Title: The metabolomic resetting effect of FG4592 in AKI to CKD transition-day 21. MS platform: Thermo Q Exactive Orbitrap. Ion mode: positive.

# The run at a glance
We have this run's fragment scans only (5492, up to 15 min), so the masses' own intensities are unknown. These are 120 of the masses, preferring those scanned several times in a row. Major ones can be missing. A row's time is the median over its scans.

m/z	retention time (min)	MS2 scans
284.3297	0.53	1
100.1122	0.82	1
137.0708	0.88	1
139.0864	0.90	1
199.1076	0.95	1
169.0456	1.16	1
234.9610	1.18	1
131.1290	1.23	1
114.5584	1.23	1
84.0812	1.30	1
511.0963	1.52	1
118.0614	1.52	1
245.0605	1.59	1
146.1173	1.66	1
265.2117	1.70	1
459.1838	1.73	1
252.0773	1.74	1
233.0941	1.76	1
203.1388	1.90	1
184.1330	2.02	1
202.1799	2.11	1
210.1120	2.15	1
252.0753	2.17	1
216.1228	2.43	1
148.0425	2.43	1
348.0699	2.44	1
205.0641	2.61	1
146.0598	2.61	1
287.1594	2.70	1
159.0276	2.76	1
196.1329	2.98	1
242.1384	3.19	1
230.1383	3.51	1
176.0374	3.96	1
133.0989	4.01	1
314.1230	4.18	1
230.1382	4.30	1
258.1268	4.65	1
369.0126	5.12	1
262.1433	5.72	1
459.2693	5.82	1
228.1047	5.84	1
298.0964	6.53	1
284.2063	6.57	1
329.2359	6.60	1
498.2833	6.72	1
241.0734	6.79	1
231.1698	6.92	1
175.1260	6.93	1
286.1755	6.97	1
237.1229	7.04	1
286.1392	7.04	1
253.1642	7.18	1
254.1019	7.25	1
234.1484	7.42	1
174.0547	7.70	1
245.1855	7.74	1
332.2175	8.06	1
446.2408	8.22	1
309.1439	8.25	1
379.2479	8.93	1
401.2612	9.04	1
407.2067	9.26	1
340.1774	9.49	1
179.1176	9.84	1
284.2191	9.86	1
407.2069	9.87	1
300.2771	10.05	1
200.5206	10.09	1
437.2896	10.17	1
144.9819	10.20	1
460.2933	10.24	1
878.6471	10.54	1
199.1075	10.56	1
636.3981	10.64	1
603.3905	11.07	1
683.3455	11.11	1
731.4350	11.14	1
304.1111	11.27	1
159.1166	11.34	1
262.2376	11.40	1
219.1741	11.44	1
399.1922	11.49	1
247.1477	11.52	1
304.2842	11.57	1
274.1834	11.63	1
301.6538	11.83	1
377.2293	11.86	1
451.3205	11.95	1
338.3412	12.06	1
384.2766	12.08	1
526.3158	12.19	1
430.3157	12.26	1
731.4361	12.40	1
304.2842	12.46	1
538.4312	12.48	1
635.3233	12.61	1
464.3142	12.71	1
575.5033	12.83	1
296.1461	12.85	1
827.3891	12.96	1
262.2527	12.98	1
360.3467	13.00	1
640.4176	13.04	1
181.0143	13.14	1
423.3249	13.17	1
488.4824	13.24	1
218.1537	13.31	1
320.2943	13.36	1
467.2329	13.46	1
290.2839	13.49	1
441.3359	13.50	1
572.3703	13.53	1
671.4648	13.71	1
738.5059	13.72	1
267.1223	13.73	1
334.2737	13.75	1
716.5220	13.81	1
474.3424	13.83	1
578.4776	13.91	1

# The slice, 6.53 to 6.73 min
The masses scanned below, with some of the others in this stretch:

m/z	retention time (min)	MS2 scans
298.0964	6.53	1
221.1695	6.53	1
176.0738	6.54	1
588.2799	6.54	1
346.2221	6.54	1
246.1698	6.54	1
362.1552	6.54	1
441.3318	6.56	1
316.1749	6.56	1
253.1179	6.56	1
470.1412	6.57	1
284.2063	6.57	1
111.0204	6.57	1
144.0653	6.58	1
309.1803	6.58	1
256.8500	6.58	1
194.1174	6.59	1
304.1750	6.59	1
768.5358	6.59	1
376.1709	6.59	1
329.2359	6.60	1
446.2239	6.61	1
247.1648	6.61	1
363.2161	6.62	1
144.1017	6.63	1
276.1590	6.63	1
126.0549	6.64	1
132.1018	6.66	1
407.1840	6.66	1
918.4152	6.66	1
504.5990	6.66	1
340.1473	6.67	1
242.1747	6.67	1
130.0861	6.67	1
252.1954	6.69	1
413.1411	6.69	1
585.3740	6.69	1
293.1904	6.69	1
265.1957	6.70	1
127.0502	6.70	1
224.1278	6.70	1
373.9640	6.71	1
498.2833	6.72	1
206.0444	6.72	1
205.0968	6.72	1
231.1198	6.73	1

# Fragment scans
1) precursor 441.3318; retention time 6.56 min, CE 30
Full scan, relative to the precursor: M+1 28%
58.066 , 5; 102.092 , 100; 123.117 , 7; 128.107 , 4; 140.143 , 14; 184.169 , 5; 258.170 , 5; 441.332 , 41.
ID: C24H45N2O5+; most likely C24H44N2O5 as [M+H]+. No structure assigned. Likely class: Piperidines.
Peak assignments:
- 58.066 = C3H8N+
- 102.092 = C5H12NO+
- 123.117 = C9H15+
- 128.107 = C7H14NO+
- 140.143 = C9H18N+
- 184.169 = C11H22NO+
- 258.170 = C13H24NO4+
- 441.332 = C24H45N2O5+ (precursor)
Structure candidates for C24H44N2O5 [M+H]+, most likely first:
- 0.16 CC1(C)CC(OC(=O)CCC(=O)OC2CC(C)(C)N(CCO)C(C)(C)C2)CC(C)(C)N1 (in silico)
- 0.84 other

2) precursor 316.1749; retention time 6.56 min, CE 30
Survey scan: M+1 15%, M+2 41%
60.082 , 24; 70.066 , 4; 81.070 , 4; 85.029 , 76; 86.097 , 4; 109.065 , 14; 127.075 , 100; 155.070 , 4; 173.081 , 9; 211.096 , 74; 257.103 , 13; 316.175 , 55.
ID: Lipid: CAR 8:2;O2 (C15H25NO6, [M+H]+). The places of the oxygens and of any double bond are not determined.
Peak assignments:
- 60.082 = C3H10N+
- 70.066 = C4H8N+
- 81.070 = C6H9+
- 85.029 = C4H5O2+
- 86.097 = C5H12N+
- 109.065 = C7H9O+
- 127.075 = C7H11O2+
- 155.070 = C8H11O3+
- 173.081 = C8H13O4+
- 211.096 = C11H15O4+
- 257.103 = C12H17O6+ (loss of C3H9N)
- 316.175 = C15H26NO6+ (precursor)

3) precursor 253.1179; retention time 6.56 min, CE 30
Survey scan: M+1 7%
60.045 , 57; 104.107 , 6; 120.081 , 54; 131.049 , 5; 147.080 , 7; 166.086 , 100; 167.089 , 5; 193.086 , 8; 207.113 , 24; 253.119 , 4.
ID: Ser-phe, NC(CO)C(=O)NC(Cc1ccccc1)C(=O)O or a close isomer (C12H16N2O4, [M+H]+). Likely class: Carboxylic acids and derivatives.
Peak assignments:
- 60.045 = C2H6NO+
- 120.081 = C8H10N+
- 131.049 = C9H7O+
- 147.080 = C10H11O+
- 166.086 = C9H12NO2+ (loss of C3H5NO2)
- 193.086 = C11H13O3+ (loss of CH4N2O)
- 207.113 = C11H15N2O2+ (loss of CH2O2)
- 253.119 = C12H17N2O4+ (precursor)

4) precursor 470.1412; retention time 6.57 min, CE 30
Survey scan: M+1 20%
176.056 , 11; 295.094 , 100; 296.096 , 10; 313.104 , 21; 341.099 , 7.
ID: C20H20N7O7+; most likely C20H19N7O7 as [M+H]+. No structure assigned. Likely class: Carboxylic acids and derivatives.
Peak assignments:
- 341.099 = C15H13N6O4+
Structure candidates for C20H19N7O7 [M+H]+, most likely first:
- 0.45 N=c1nc(O)c2nc(CN(C=O)c3ccc(C(=O)NC(CCC(=O)O)C(=O)O)cc3)cnc2[nH]1
- 0.55 other

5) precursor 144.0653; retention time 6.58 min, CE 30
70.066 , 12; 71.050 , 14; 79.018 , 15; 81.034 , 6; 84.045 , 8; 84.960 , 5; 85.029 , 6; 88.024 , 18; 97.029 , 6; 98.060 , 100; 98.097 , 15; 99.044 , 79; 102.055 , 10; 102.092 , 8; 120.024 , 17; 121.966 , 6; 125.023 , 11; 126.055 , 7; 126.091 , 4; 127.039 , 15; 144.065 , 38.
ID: Ion formula C6H10NO3+; adduct and structure open.
Peak assignments:
- 70.066 = C4H8N+ (loss of C2H2O3)
- 71.050 = C4H7O+ (loss of C2H3NO2)
- 79.018 = C5H3O+
- 81.034 = C5H5O+ (loss of CH5NO2)
- 84.045 = C4H6NO+ (loss of C2H4O2)
- 85.029 = C4H5O2+ (loss of C2H5NO)
- 97.029 = C5H5O2+ (loss of CH5NO)
- 98.060 = C5H8NO+ (loss of CH2O2)
- 99.044 = C5H7O2+ (loss of CH3NO)
- 102.055 = C4H8NO2+ (loss of C2H2O)
- 126.055 = C6H8NO2+ (loss of H2O)
- 127.039 = C6H7O3+ (loss of NH3)
- 144.065 = C6H10NO3+ (precursor)

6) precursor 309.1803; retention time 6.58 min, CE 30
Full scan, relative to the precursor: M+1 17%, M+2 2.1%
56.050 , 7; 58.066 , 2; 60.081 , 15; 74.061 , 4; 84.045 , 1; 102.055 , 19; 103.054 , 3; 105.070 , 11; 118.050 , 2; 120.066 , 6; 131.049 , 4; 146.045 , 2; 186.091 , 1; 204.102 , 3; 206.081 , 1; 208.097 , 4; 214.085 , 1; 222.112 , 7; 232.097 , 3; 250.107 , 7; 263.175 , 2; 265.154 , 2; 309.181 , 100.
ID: C16H25N2O4+; most likely C16H25N2O4 as [M]+. No structure assigned. Likely class: Carboxylic acids and derivatives.
Peak assignments:
- 56.050 = C3H6N+
- 58.066 = C3H8N+
- 60.081 = C3H10N+
- 74.061 = C3H8NO+
- 84.045 = C4H6NO+
- 102.055 = C4H8NO2+
- 103.054 = C8H7+
- 105.070 = C8H9+
- 118.050 = C4H8NO3+
- 120.066 = C4H10NO3+
- 131.049 = C9H7O+
- 146.045 = C5H8NO4+
- 204.102 = C12H14NO2+
- 206.081 = C11H12NO3+
- 208.097 = C11H14NO3+
- 222.112 = C12H16NO3+ (loss of C4H9NO)
- 232.097 = C13H14NO3+
- 250.107 = C13H16NO4+ (loss of C3H9N)
- 309.181 = C16H25N2O4+ (precursor)
Structure candidates for C16H25N2O4 [M]+, most likely first:
- 0.20 CC(O)C(NC(=O)C(Cc1ccccc1)[N+](C)(C)C)C(=O)O (in silico)
- 0.80 other

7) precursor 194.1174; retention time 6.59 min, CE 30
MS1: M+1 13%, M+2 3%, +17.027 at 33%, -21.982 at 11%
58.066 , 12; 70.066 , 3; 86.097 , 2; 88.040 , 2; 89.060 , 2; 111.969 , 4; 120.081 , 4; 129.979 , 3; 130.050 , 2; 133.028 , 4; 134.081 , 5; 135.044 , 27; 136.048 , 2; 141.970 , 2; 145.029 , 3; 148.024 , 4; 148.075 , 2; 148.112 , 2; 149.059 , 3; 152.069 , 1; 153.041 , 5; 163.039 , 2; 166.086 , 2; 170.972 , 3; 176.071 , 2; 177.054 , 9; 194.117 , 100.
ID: Ion formula C11H16NO2+; adduct and structure open.
Peak assignments:
- 58.066 = C3H8N+
- 70.066 = C4H8N+
- 86.097 = C5H12N+
- 88.040 = C3H6NO2+
- 120.081 = C8H10N+ (loss of C3H6O2)
- 135.044 = C8H7O2+ (loss of C3H9N)
- 148.075 = C9H10NO+ (loss of C2H6O)
- 148.112 = C10H14N+ (loss of CH2O2)
- 149.059 = C9H9O2+ (loss of C2H7N)
- 166.086 = C9H12NO2+ (loss of C2H4)
- 194.117 = C11H16NO2+ (precursor)

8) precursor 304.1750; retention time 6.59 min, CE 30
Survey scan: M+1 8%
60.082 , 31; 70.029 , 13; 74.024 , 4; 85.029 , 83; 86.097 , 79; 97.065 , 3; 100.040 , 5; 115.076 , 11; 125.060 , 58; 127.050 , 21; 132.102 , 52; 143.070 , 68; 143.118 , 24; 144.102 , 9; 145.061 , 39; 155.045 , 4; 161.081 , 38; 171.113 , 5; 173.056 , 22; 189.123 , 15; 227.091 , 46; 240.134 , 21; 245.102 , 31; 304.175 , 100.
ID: CAR 7:1;O2, C14H25NO6, [M+H]+; acylcarnitine by its class-specific fragments.
Peak assignments:
- 60.082 = C3H10N+
- 70.029 = C3H4NO+
- 74.024 = C2H4NO2+
- 85.029 = C4H5O2+
- 86.097 = C5H12N+
- 97.065 = C6H9O+
- 100.040 = C4H6NO2+
- 115.076 = C6H11O2+
- 125.060 = C7H9O2+
- 132.102 = C6H14NO2+
- 143.070 = C7H11O3+
- 144.102 = C7H14NO2+
- 161.081 = C7H13O4+
- 227.091 = C11H15O5+
- 245.102 = C11H17O6+ (loss of C3H9N)
- 304.175 = C14H26NO6+ (precursor)

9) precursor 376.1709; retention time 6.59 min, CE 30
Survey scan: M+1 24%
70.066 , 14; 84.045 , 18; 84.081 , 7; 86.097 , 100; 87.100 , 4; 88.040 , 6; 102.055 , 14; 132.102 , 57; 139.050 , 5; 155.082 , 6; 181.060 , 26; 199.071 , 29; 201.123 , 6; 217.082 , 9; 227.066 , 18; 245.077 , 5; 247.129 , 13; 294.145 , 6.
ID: [M+H]+ of C15H25N3O8; a weak lead is Glu-Asp-Ile, CCC(C)C(NC(=O)C(CC(=O)O)NC(=O)C(N)CCC(=O)O)C(=O)O or something close to it. Likely class: Polypeptides.
Peak assignments:
- 70.066 = C4H8N+
- 84.045 = C4H6NO+
- 84.081 = C5H10N+
- 86.097 = C5H12N+
- 88.040 = C3H6NO2+
- 102.055 = C4H8NO2+
- 132.102 = C6H14NO2+
- 139.050 = C6H7N2O2+
- 155.082 = C7H11N2O2+
- 181.060 = C8H9N2O3+
- 199.071 = C8H11N2O4+
- 201.123 = C9H17N2O3+
- 217.082 = C8H13N2O5+
- 227.066 = C9H11N2O5+
- 245.077 = C9H13N2O6+
- 247.129 = C10H19N2O5+
- 294.145 = C14H20N3O4+
Structure candidates for C15H25N3O8 [M+H]+, most likely first:
- 0.28 Glu-Asp-Ile, CCC(C)C(NC(=O)C(CC(=O)O)NC(=O)C(N)CCC(=O)O)C(=O)O
- 0.05 Glu-Asp-Leu, CC(C)CC(NC(=O)C(CC(=O)O)NC(=O)C(N)CCC(=O)O)C(=O)O
- 0.67 other

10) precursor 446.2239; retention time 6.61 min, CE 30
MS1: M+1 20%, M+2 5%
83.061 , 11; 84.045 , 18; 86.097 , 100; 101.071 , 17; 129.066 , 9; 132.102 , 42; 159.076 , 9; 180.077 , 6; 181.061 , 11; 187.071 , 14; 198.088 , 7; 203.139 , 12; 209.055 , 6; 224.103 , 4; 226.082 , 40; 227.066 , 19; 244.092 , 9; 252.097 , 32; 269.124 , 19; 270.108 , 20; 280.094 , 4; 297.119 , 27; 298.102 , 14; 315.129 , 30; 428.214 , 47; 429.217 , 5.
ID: C18H32N5O8+; most likely C18H31N5O8 as [M+H]+. No structure assigned.
Peak assignments:
- 83.061 = C4H7N2+
- 84.045 = C4H6NO+
- 86.097 = C5H12N+
- 101.071 = C4H9N2O+
- 129.066 = C5H9N2O2+
- 132.102 = C6H14NO2+
- 159.076 = C6H11N2O3+
- 180.077 = C8H10N3O2+
- 181.061 = C8H9N2O3+
- 187.071 = C7H11N2O4+
- 198.088 = C8H12N3O3+
- 203.139 = C9H19N2O3+
- 224.103 = C10H14N3O3+
- 226.082 = C9H12N3O4+
- 227.066 = C9H11N2O5+
- 269.124 = C10H21O8+
- 297.119 = C12H17N4O5+
- 428.214 = C18H30N5O7+ (loss of H2O)

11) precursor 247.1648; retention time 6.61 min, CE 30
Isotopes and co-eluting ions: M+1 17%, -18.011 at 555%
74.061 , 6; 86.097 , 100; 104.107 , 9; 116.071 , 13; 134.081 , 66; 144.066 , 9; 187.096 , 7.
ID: C11H23N2O4+; most likely C11H22N2O4 as [M+H]+. No structure assigned. Likely class: Carboxylic acids and derivatives.
Peak assignments:
- 74.061 = C3H8NO+
- 86.097 = C5H12N+
- 104.107 = C5H14NO+
- 116.071 = C5H10NO2+
- 134.081 = C5H12NO3+
- 144.066 = C6H10NO3+
- 187.096 = C9H15O4+ (loss of C2H8N2)
Structure candidates for C11H22N2O4 [M+H]+, most likely first:
- 0.10 CCC(C)C(N)C(=O)NC(C(=O)OC)C(C)O (in silico)
- 0.90 other

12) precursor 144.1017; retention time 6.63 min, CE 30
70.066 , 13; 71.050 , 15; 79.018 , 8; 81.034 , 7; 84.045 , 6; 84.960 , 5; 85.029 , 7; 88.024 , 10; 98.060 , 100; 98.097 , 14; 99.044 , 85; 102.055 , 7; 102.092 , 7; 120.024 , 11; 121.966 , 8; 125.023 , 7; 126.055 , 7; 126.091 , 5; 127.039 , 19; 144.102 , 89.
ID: Ion formula C7H14NO2+; adduct and structure open.
Peak assignments:
- 70.066 = C4H8N+ (loss of C3H6O2)
- 71.050 = C4H7O+ (loss of C3H7NO)
- 79.018 = C5H3O+
- 81.034 = C5H5O+
- 84.045 = C4H6NO+ (loss of C3H8O)
- 85.029 = C4H5O2+ (loss of C3H9N)
- 98.060 = C5H8NO+ (loss of C2H6O)
- 98.097 = C6H12N+ (loss of CH2O2)
- 99.044 = C5H7O2+ (loss of C2H7N)
- 102.055 = C4H8NO2+ (loss of C3H6)
- 102.092 = C5H12NO+ (loss of C2H2O)
- 126.091 = C7H12NO+ (loss of H2O)
- 144.102 = C7H14NO2+ (precursor)

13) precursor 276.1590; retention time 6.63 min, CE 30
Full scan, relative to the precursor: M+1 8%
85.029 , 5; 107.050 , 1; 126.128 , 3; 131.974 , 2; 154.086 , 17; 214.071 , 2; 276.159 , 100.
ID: Best ion formula, uncertain: C16H22NO3+.
Peak assignments:
- 85.029 = C4H5O2+
- 107.050 = C7H7O+
- 126.128 = C8H16N+
- 154.086 = C8H12NO2+
- 276.159 = C16H22NO3+ (precursor)
Structure candidates for C16H21NO3 [M+H]+, most likely first:
- 0.13 Methylenedioxypyrovalerone, CCCC(C(=O)c1ccc2c(c1)OCO2)N1CCCC1
- 0.87 other

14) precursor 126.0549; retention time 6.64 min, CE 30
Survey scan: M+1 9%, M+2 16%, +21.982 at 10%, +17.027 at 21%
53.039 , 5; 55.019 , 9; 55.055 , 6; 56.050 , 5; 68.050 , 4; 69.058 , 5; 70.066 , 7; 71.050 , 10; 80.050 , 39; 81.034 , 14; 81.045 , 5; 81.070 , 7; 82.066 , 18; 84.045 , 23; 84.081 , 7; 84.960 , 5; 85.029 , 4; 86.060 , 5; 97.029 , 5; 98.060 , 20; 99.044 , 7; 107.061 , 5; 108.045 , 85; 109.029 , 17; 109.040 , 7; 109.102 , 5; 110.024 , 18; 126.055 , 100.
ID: Ion formula C6H8NO2+; adduct and structure open.
Peak assignments:
- 53.039 = C4H5+ (loss of C2H3NO2)
- 55.019 = C3H3O+ (loss of C3H5NO)
- 55.055 = C4H7+ (loss of C2HNO2)
- 56.050 = C3H6N+ (loss of C3H2O2)
- 68.050 = C4H6N+ (loss of C2H2O2)
- 70.066 = C4H8N+ (loss of C2O2)
- 71.050 = C4H7O+ (loss of C2HNO)
- 80.050 = C5H6N+ (loss of CH2O2)
- 81.034 = C5H5O+ (loss of CH3NO)
- 82.066 = C5H8N+ (loss of CO2)
- 84.045 = C4H6NO+ (loss of C2H2O)
- 85.029 = C4H5O2+ (loss of C2H3N)
- 97.029 = C5H5O2+ (loss of CH3N)
- 98.060 = C5H8NO+ (loss of CO)
- 99.044 = C5H7O2+ (loss of HCN)
- 108.045 = C6H6NO+ (loss of H2O)
- 109.029 = C6H5O2+ (loss of NH3)
- 110.024 = C5H4NO2+ (loss of CH4)
- 126.055 = C6H8NO2+ (precursor)

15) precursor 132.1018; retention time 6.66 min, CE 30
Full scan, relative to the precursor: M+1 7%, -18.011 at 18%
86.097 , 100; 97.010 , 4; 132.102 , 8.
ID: C6H14NO2+; most likely C6H13NO2 as [M+H]+. No structure assigned. Likely class: Carboxylic acids and derivatives.
Peak assignments:
- 86.097 = C5H12N+ (loss of CH2O2)
- 132.102 = C6H14NO2+ (precursor)
Structure candidates for C6H13NO2 [M+H]+, most likely first:
- 0.13 Leucine, CC(C)CC(N)C(=O)O
- 0.06 Isoleucine, CCC(C)C(N)C(=O)O
- 0.04 Norleucine, CCCCC(N)C(=O)O
- 0.77 other

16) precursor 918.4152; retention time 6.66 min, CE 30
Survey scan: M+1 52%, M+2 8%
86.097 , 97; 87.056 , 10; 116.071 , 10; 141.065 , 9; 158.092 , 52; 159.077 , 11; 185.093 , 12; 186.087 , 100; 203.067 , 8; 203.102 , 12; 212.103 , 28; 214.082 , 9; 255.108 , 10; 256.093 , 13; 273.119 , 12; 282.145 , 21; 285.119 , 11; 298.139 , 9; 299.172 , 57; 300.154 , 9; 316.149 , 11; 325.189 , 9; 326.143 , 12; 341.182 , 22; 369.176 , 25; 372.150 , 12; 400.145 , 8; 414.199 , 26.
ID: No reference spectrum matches. Formula: undetermined. Small ions: 159.077 C6H11N2O3+, 158.092 C6H12N3O2+, 116.071 C5H10NO2+, 87.056 C3H7N2O+, 86.097 C5H12N+. Possible markers: 86.097 (leucine or isoleucine immonium).

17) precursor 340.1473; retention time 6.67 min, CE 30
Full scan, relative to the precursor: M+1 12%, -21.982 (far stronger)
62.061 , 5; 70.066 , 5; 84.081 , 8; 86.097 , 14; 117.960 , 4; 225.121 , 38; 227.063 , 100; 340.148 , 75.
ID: C13H23N3NaO6+; most likely C13H23N3O6 as [M+Na]+. No structure assigned. Likely class: Polypeptides.
Peak assignments:
- 62.061 = C2H8NO+
- 70.066 = C4H8N+
- 84.081 = C5H10N+
- 86.097 = C5H12N+
- 225.121 = C9H18N2NaO3+
- 227.063 = C7H12N2NaO5+
- 340.148 = C13H23N3NaO6+ (precursor)

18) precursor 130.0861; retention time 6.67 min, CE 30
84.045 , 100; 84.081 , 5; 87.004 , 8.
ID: Ion formula C6H12NO2+; adduct and structure open.
Peak assignments:
- 84.045 = C4H6NO+ (loss of C2H6O)
- 84.081 = C5H10N+ (loss of CH2O2)

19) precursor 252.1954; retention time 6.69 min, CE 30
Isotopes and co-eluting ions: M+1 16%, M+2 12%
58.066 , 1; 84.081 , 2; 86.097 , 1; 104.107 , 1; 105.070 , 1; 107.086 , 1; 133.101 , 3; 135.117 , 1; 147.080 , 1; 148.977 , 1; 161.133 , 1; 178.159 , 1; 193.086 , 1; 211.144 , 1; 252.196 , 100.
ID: Ion formula C15H26NO2+; adduct and structure open.
Peak assignments:
- 58.066 = C3H8N+
- 84.081 = C5H10N+
- 86.097 = C5H12N+
- 104.107 = C5H14NO+
- 105.070 = C8H9+
- 107.086 = C8H11+
- 133.101 = C10H13+
- 135.117 = C10H15+
- 161.133 = C12H17+ (loss of C3H9NO2)
- 178.159 = C12H20N+ (loss of C3H6O2)
- 252.196 = C15H26NO2+ (precursor)

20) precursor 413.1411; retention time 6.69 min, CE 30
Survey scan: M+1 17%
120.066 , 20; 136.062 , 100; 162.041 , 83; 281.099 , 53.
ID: C15H20N6O8, seen as [M+H]+. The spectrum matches N6-Threonylcarbamoyladenosine, CC(O)C(NC(=O)Nc1ncnc2c1ncn2C1OC(CO)C(O)C1O)C(=O)O (MSI level 2). Class: Nucleosides, nucleotides, and analogues / Purine nucleosides.
Peak assignments:
- 120.066 = C4H10NO3+ (piece *NC(C(=O)O)C(C)O)

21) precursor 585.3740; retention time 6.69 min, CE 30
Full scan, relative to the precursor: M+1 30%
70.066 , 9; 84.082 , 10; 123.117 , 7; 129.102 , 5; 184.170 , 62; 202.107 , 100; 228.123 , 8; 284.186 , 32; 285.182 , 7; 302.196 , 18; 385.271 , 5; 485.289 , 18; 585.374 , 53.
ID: C30H53N2O9+; most likely C30H52N2O9 as [M+H]+. No structure assigned. A better scan would help confirm this.
Peak assignments:
- 70.066 = C4H8N+
- 84.082 = C5H10N+
- 123.117 = C9H15+
- 129.102 = C6H13N2O+
- 184.170 = C11H22NO+
- 202.107 = C9H16NO4+
- 228.123 = C11H18NO4+
- 284.186 = C15H26NO4+
- 285.182 = C14H25N2O4+
- 385.271 = C20H37N2O5+
- 485.289 = C29H41O6+
- 585.374 = C30H53N2O9+ (precursor)
Structure candidates for C30H52N2O9 [M+H]+, most likely first:
- 0.12 CC1(C)CC(O)CC(C)(C)N1CCOC(=O)CCC(=O)OC1CC(C)(C)N(CCOC(=O)CCC(=O)O)C(C)(C)C1 (in silico)
- 0.88 other

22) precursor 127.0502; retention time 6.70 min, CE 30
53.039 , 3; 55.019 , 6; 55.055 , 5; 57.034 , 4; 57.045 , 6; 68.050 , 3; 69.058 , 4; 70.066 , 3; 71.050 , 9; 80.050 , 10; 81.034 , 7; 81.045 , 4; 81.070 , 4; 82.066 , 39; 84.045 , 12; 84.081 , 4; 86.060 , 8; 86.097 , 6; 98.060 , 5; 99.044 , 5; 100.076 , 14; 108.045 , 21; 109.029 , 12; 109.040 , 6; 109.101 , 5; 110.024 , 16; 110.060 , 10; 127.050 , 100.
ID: C5H7N2O2+; most likely C5H6N2O2 as [M+H]+. No structure assigned. The spectrum may be mixed.

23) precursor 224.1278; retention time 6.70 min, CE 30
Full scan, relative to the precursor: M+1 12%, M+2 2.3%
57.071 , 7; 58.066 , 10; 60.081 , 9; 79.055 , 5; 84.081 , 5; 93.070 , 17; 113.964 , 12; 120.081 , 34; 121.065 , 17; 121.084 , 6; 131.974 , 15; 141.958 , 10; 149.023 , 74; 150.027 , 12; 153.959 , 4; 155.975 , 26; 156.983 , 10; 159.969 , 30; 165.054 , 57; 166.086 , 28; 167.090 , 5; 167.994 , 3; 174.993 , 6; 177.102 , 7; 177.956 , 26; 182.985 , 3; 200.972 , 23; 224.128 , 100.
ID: Best ion formula, uncertain: C12H18NO3+.

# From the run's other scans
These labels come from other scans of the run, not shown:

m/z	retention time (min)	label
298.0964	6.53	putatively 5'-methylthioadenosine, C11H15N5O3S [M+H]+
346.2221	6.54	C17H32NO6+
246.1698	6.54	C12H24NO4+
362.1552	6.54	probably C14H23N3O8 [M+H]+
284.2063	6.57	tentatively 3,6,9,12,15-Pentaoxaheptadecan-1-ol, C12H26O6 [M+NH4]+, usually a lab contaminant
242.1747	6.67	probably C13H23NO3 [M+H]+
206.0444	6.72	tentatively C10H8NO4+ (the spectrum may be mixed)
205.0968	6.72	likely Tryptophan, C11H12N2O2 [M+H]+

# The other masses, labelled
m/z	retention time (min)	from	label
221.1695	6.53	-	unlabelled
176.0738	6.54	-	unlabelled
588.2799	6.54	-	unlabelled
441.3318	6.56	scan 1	probably C24H44N2O5 [M+H]+
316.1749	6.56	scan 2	CAR 8:2;O2, C15H25NO6 [M+H]+
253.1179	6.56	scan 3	Ser-phe or an isomer, C12H16N2O4 [M+H]+
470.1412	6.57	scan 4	probably C20H19N7O7 [M+H]+
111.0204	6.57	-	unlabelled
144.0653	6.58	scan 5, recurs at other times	C6H10NO3+ (perhaps background, or a peak's tail)
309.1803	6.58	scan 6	probably C16H25N2O4 [M]+
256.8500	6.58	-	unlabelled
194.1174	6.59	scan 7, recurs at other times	C11H16NO2+ (perhaps background, or a peak's tail)
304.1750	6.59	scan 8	CAR 7:1;O2, C14H25NO6 [M+H]+
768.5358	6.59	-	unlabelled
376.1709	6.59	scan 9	tentatively Glu-Asp-Ile or an isomer, C15H25N3O8 [M+H]+
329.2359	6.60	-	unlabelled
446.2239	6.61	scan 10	probably C18H31N5O8 [M+H]+
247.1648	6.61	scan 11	probably C11H22N2O4 [M+H]+
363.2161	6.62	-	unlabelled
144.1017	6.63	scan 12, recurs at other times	C7H14NO2+ (perhaps background, or a peak's tail)
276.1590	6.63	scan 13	tentatively C16H22NO3+
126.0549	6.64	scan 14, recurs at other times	C6H8NO2+ (perhaps background, or a peak's tail)
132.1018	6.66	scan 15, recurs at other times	probably C6H13NO2 [M+H]+ (perhaps background, or a peak's tail)
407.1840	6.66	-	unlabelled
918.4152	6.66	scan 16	unlabelled
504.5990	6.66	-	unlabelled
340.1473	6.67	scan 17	probably C13H23N3O6 [M+Na]+
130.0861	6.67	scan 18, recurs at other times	C6H12NO2+ (perhaps background, or a peak's tail)
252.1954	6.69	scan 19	C15H26NO2+
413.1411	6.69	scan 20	putatively N6-Threonylcarbamoyladenosine, C15H20N6O8 [M+H]+
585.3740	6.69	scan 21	probably C30H52N2O9 [M+H]+
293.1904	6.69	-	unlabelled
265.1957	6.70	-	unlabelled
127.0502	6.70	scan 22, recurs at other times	probably C5H6N2O2 [M+H]+ (the spectrum may be mixed) (perhaps background, or a peak's tail)
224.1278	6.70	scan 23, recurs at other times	tentatively C12H18NO3+ (perhaps background, or a peak's tail)
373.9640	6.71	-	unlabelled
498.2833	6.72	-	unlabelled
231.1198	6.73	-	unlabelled